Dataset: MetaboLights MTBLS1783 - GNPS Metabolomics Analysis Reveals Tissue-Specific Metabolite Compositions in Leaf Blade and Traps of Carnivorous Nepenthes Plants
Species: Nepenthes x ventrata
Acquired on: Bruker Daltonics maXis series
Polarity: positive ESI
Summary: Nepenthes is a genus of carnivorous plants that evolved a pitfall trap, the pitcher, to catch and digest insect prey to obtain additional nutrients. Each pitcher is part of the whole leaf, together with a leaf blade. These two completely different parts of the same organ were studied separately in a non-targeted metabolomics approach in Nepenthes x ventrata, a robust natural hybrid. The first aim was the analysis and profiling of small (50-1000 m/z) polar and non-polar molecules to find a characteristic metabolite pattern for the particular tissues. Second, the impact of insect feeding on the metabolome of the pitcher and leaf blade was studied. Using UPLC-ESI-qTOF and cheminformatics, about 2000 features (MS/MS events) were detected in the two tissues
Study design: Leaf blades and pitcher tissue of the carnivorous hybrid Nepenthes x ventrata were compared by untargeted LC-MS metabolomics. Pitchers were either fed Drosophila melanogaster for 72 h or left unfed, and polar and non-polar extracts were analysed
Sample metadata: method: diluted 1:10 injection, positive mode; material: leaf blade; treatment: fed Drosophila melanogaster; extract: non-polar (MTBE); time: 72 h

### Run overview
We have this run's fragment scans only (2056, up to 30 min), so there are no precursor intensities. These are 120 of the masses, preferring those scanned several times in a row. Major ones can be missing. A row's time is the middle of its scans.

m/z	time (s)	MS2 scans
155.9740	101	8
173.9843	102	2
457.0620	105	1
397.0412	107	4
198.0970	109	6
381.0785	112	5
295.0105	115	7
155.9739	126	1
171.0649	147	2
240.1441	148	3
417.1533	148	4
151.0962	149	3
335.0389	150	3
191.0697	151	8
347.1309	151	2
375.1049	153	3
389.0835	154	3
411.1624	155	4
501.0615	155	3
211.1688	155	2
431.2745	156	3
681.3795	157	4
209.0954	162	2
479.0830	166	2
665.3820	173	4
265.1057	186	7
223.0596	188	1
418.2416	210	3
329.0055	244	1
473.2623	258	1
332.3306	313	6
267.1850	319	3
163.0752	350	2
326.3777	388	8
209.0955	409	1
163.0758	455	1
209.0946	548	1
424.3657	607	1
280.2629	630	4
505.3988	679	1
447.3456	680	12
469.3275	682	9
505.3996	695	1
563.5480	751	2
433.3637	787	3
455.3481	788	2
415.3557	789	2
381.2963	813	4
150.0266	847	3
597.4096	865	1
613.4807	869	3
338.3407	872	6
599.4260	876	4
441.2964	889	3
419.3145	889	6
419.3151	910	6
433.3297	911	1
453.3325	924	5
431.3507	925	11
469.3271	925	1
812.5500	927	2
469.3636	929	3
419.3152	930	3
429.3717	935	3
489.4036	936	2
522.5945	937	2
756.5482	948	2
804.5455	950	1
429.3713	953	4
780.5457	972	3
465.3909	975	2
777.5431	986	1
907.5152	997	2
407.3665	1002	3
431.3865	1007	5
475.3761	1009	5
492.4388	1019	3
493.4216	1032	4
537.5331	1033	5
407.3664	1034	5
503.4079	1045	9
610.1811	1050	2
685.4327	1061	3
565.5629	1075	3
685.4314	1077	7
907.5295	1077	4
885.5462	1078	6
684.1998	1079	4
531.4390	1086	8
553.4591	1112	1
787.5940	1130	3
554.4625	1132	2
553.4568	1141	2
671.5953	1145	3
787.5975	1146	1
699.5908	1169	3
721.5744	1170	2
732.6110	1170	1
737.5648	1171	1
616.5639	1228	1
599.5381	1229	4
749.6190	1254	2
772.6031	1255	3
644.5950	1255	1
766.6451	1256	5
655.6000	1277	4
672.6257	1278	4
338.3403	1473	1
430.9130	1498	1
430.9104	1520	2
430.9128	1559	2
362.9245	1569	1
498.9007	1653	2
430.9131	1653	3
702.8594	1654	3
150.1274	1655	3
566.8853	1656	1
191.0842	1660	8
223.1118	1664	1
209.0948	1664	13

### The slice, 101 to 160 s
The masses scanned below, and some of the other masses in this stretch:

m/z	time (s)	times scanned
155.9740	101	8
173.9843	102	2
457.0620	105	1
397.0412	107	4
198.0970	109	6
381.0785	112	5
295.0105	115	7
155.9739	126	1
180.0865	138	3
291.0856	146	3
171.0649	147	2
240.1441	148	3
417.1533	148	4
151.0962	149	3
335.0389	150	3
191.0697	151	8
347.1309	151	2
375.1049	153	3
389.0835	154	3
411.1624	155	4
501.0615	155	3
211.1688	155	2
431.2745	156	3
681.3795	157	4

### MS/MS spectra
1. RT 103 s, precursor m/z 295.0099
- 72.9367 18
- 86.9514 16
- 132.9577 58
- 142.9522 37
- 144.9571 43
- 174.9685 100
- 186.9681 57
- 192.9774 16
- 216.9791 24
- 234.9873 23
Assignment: Reads as inorganic or metal-containing ion. Confidence 0.80.

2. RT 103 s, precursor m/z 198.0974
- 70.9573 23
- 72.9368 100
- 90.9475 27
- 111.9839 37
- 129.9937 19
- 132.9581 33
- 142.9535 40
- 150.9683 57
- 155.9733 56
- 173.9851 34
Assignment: Reads as inorganic or metal-containing ion. Confidence 0.80.

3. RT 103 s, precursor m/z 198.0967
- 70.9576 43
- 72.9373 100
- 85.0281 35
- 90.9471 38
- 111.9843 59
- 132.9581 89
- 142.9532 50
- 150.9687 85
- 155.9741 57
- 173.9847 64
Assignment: Reads as inorganic or metal-containing ion. Confidence 0.80.

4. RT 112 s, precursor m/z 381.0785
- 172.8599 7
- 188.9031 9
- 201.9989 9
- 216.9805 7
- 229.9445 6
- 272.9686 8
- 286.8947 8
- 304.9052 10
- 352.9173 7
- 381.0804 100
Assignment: Reads as inorganic or metal-containing ion. Confidence 0.65.

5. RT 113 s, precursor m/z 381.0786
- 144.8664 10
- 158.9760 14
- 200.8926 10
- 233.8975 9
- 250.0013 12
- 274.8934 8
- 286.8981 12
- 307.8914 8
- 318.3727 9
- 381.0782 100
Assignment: Reads as inorganic or metal-containing ion. Confidence 0.65.

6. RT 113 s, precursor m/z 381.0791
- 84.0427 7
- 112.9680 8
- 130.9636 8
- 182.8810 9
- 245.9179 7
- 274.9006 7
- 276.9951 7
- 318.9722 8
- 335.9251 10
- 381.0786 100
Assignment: Reads as inorganic or metal-containing ion. Confidence 0.65.

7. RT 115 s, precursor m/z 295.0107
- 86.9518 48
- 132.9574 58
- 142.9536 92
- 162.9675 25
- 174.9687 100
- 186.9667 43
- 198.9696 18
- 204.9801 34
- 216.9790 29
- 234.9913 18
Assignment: Reads as inorganic or metal-containing ion. Confidence 0.80.

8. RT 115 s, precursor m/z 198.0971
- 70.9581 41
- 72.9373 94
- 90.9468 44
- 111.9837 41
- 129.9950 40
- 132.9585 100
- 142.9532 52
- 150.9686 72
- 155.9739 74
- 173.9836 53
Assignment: Reads as inorganic or metal-containing ion. Confidence 0.80.

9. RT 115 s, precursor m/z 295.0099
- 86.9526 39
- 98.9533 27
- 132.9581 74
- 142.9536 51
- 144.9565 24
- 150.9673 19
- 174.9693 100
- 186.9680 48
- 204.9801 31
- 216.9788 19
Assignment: Reads as inorganic or metal-containing ion. Confidence 0.80.

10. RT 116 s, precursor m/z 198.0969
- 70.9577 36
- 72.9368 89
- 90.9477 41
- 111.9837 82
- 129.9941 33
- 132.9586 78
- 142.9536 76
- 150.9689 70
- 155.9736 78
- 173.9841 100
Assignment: Reads as inorganic or metal-containing ion. Confidence 0.80.

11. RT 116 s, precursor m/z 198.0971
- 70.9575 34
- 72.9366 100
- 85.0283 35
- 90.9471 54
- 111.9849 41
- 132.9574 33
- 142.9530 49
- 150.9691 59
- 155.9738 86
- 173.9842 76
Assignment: Reads as inorganic or metal-containing ion. Confidence 0.80.

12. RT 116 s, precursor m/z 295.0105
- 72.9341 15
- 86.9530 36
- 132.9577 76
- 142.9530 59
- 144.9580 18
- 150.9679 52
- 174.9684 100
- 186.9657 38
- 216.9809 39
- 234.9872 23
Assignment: Reads as inorganic or metal-containing ion. Confidence 0.80.

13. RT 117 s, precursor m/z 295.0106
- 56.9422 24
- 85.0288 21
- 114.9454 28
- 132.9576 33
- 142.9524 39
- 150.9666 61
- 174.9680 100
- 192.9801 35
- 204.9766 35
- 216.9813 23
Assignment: Reads as inorganic or metal-containing ion. Confidence 0.80.

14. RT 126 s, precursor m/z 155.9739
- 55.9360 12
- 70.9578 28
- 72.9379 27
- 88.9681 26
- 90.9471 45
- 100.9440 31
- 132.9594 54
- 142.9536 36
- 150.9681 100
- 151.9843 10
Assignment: Reads as inorganic or metal-containing ion. Confidence 0.80.

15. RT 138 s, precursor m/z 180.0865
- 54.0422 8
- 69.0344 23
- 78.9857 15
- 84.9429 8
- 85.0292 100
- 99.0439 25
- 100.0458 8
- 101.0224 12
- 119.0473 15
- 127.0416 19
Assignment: The ion is C6H14NO5+. Confidence 0.94.
Peak formulas, by exact mass:
101.0224: C4H5O3+
99.0439: C5H7O2+
85.0292: C4H5O2+

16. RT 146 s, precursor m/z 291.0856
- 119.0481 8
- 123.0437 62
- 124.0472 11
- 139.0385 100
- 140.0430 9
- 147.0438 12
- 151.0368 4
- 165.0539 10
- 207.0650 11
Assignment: Putatively epicatechin (C15H14O6, [M+H]+): c1(O)ccc(C2Oc3cc(O)cc(O)c3CC2O)cc1O Ambiguous: 3`,4,4`,5,7-Pentahydroxyflavan (Oc1cc(O)c2c(c1)OC(c1ccc(O)c(O)c1)CC2O) fits too. Compound class: Flavonoids.
Peak formulas, by exact mass:
207.0650: C11H11O4+
165.0539: C9H9O3+
147.0438: C9H7O2+
139.0385: C7H7O3+
123.0437: C7H7O2+
119.0481: C8H7O+

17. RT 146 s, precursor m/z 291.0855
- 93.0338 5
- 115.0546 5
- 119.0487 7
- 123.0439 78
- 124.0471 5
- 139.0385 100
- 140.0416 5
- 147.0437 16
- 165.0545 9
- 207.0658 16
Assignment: [M+H]+ of epicatechin (C15H14O6); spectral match. Oc1cc(O)c2c(c1)OC(c1ccc(O)c(O)c1)C(O)C2 Alternative with the same formula: 3`,4,4`,5,7-Pentahydroxyflavan (Oc1cc(O)c2c(c1)OC(c1ccc(O)c(O)c1)CC2O). Belongs to Phenylpropanoids and polyketides / Flavonoids.
Peak formulas, by exact mass:
207.0658: C11H11O4+
165.0545: C9H9O3+
147.0437: C9H7O2+
139.0385: C7H7O3+
123.0439: C7H7O2+
119.0487: C8H7O+
115.0546: C9H7+
93.0338: C6H5O+

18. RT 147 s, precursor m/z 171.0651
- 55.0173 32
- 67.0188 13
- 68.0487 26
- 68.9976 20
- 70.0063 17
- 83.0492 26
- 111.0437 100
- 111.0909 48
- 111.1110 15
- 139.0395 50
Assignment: C8H11O4+; most likely C8H10O4 as [M+H]+. No structure assigned. Confidence 0.82.
Peak formulas, by exact mass:
139.0395: C7H7O3+
111.0437: C6H7O2+
83.0492: C5H7O+
68.9976: C3HO2+
55.0173: C3H3O+

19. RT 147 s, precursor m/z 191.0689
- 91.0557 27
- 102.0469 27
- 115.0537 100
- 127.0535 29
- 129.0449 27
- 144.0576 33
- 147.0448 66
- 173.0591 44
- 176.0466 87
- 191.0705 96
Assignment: C11H11O3+; most likely C11H10O3 as [M+H]+. No structure assigned. A better scan would help confirm this. Confidence 0.78.
Possible structures for C11H10O3 [M+H]+ (probability):
1,4,5-trihydroxy-7-methylnaphthalene, Cc1cc(O)c2c(O)ccc(O)c2c1 0.06
1,4,5-Naphthalenetriol, 2-methyl-, Cc1cc(O)c2c(O)cccc2c1O 0.04
other 0.90
Peak formulas, by exact mass:
191.0705: C11H11O3+ (precursor)
176.0466: C10H8O3+•
173.0591: C11H9O2+
147.0448: C9H7O2+
144.0576: C10H8O+•
127.0535: C10H7+
115.0537: C9H7+
102.0469: C8H6+•

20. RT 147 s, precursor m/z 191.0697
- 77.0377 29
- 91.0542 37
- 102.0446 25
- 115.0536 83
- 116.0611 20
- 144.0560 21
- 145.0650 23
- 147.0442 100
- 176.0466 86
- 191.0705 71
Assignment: The ion is C11H11O3+. Confidence 1.00.
Peak formulas, by exact mass:
191.0705: C11H11O3+ (precursor)
176.0466: C10H8O3+•
147.0442: C9H7O2+
145.0650: C10H9O+
144.0560: C10H8O+•
116.0611: C9H8+•
115.0536: C9H7+
91.0542: C7H7+
77.0377: C6H5+

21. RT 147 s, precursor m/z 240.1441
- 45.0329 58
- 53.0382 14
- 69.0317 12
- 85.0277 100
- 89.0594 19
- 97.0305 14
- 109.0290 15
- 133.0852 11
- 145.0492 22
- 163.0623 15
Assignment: C9H22NO6+; most likely C9H18O6 as [M+NH4]+. No structure assigned. Confidence 0.95. Class: Organooxygen compounds.
Possible structures for C9H18O6 [M+NH4]+ (probability):
2-(hydroxymethyl)-6-propan-2-yloxyoxane-3,4,5-triol, CC(C)OC1OC(CO)C(O)C(O)C1O 0.33
2-(hydroxymethyl)-6-propoxyoxane-3,4,5-triol, CCCOC1OC(CO)C(O)C(O)C1O 0.22
other 0.45
Peak formulas, by exact mass:
145.0492: C6H9O4+
133.0852: C6H13O3+
109.0290: C6H5O2+
89.0594: C4H9O2+
85.0277: C4H5O2+
53.0382: C4H5+
45.0329: C2H5O+

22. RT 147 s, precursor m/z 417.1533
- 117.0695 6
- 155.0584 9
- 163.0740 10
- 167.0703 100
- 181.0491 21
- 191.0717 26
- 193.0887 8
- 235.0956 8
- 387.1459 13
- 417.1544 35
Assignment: The ion is C22H25O8+. A better scan would help confirm this. Confidence 0.97.
Possible structures for C22H26O9 [M+H-H2O]+ (probability):
Ciwujiatone, COc1cc(C(=O)C2COC(c3cc(OC)c(O)c(OC)c3)C2CO)cc(OC)c1O 0.30
other 0.70
Peak formulas, by exact mass:
417.1544: C22H25O8+ (precursor)
235.0956: C13H15O4+
181.0491: C9H9O4+
167.0703: C9H11O3+
117.0695: C9H9+

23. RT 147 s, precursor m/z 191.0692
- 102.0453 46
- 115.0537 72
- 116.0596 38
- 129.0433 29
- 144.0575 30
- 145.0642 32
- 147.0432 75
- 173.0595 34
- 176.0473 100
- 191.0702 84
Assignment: C11H11O3+; most likely C11H10O3 as [M+H]+. No structure assigned. Confidence 0.95.
Peak formulas, by exact mass:
191.0702: C11H11O3+ (precursor)
176.0473: C10H8O3+•
173.0595: C11H9O2+
147.0432: C9H7O2+
145.0642: C10H9O+
144.0575: C10H8O+•
115.0537: C9H7+
102.0453: C8H6+•

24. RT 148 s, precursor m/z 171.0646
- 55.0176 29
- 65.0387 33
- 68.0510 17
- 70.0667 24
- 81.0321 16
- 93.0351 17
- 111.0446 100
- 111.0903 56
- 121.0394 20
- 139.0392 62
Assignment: Mass differences fit CH4O to 139.0392, C2H4O2 to 111.0446. Fragments with one fitting formula: 139.0392 C7H7O3+, 111.0446 C6H7O2+, 65.0387 C5H5+, 55.0176 C3H3O+.

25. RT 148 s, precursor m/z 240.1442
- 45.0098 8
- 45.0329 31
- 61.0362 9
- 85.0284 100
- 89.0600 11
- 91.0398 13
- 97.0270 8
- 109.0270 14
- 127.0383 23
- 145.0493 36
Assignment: C9H22NO6+; most likely C9H18O6 as [M+NH4]+. No structure assigned. Confidence 0.92. Class: Organooxygen compounds.
Possible structures for C9H18O6 [M+NH4]+ (probability):
2-(hydroxymethyl)-6-propan-2-yloxyoxane-3,4,5-triol, CC(C)OC1OC(CO)C(O)C(O)C1O 0.32
2-(hydroxymethyl)-6-propoxyoxane-3,4,5-triol, CCCOC1OC(CO)C(O)C(O)C1O 0.22
other 0.46
Peak formulas, by exact mass:
145.0493: C6H9O4+
127.0383: C6H7O3+
91.0398: C3H7O3+
89.0600: C4H9O2+
85.0284: C4H5O2+
45.0329: C2H5O+

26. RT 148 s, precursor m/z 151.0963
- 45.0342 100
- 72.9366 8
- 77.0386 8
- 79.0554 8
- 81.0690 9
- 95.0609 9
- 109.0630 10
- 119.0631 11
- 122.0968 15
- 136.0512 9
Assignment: C6H15O4+; most likely C6H14O4 as [M+H]+. No structure assigned. Confidence 0.92.
Possible structures for C6H14O4 [M+H]+ (probability):
Triethylene glycol, OCCOCCOCCO 0.36
other 0.64
Peak formulas, by exact mass:
45.0342: C2H5O+

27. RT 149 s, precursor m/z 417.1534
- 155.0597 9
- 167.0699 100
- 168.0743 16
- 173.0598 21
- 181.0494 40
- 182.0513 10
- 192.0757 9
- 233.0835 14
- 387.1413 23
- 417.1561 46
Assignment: The ion is C22H25O8+. A better scan would help confirm this. Confidence 0.97.
Possible structures for C22H26O9 [M+H-H2O]+ (probability):
Ciwujiatone, COc1cc(C(=O)C2COC(c3cc(OC)c(O)c(OC)c3)C2CO)cc(OC)c1O 0.30
other 0.70
Peak formulas, by exact mass:
417.1561: C22H25O8+ (precursor)
387.1413: C21H23O7+
181.0494: C9H9O4+
173.0598: C11H9O2+
167.0699: C9H11O3+

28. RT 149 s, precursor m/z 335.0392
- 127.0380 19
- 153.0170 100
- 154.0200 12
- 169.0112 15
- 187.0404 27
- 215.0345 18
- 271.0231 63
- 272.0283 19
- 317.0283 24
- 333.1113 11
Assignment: Ion formula probably C15H11O9+. Confidence 0.87.
Possible structures for C15H10O9 [M+H]+ (probability):
Hibiscetin, O=c1c(O)c(-c2cc(O)c(O)c(O)c2)oc2c(O)c(O)cc(O)c12 0.14
O=C(O)CC1OC(=O)C=C1c1oc2cc(O)cc(O)c2c(=O)c1O 0.06
3,5,6,7,2',3',4'-Heptahydroxyflavone, O=c1c(O)c(-c2ccc(O)c(O)c2O)oc2cc(O)c(O)c(O)c12 0.05
other 0.75
Peak formulas, by exact mass:
317.0283: C15H9O8+
215.0345: C12H7O4+
153.0170: C7H5O4+

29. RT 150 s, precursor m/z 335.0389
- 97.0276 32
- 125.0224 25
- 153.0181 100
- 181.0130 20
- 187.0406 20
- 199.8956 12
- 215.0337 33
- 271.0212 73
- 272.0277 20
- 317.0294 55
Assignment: Ion formula probably C15H11O9+. A better scan would help confirm this. Confidence 0.85.
Possible structures for C15H10O9 [M+H]+ (probability):
Hibiscetin, O=c1c(O)c(-c2cc(O)c(O)c(O)c2)oc2c(O)c(O)cc(O)c12 0.10
O=C(O)CC1OC(=O)C=C1c1oc2cc(O)cc(O)c2c(=O)c1O 0.04
3,5,6,7,2',3',4'-Heptahydroxyflavone, O=c1c(O)c(-c2ccc(O)c(O)c2O)oc2cc(O)c(O)c(O)c12 0.03
other 0.83
Peak formulas, by exact mass:
317.0294: C15H9O8+
215.0337: C12H7O4+
181.0130: C8H5O5+
153.0181: C7H5O4+
125.0224: C6H5O3+
97.0276: C5H5O2+

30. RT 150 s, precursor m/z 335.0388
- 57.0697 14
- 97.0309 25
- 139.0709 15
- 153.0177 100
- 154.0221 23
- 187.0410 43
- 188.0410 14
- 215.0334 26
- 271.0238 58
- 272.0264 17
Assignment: The ion is C15H11O9+.

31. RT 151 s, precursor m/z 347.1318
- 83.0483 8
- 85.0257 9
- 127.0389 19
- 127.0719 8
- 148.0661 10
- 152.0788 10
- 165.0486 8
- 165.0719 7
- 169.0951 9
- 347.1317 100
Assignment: Fragments with one fitting formula: 127.0389 C6H7O3+.

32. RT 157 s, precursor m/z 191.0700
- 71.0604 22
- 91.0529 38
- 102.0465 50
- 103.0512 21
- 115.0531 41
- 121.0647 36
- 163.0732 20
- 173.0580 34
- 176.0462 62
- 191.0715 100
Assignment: Fragments with one fitting formula: 121.0647 C8H9O+, 71.0604 C3H7N2+.

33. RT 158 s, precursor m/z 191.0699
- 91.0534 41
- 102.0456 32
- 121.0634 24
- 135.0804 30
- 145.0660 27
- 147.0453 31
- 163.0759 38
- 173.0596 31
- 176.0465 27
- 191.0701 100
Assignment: The ion is C11H11O3+.

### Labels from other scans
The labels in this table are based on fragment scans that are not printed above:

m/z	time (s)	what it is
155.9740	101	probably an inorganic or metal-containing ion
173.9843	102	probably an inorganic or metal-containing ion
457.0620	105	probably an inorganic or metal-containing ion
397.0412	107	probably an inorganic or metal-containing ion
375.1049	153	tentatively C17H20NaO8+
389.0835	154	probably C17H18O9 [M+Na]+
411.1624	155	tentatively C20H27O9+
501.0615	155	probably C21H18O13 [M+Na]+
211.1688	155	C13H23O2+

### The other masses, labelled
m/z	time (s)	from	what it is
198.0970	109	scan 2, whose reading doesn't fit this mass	unlabelled
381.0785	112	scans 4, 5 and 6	probably an inorganic or metal-containing ion
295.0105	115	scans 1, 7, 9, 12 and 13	probably an inorganic or metal-containing ion
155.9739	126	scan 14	probably an inorganic or metal-containing ion
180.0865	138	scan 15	C6H14NO5+
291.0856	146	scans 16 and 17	putatively epicatechin or an isomer, C15H14O6 [M+H]+
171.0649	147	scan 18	probably C8H10O4 [M+H]+
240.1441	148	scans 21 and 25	probably C9H18O6 [M+NH4]+
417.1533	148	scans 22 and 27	probably C22H25O8+
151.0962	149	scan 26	probably C6H14O4 [M+H]+
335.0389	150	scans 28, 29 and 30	tentatively C15H11O9+
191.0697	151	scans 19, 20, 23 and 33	probably C11H10O3 [M+H]+
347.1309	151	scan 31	unlabelled
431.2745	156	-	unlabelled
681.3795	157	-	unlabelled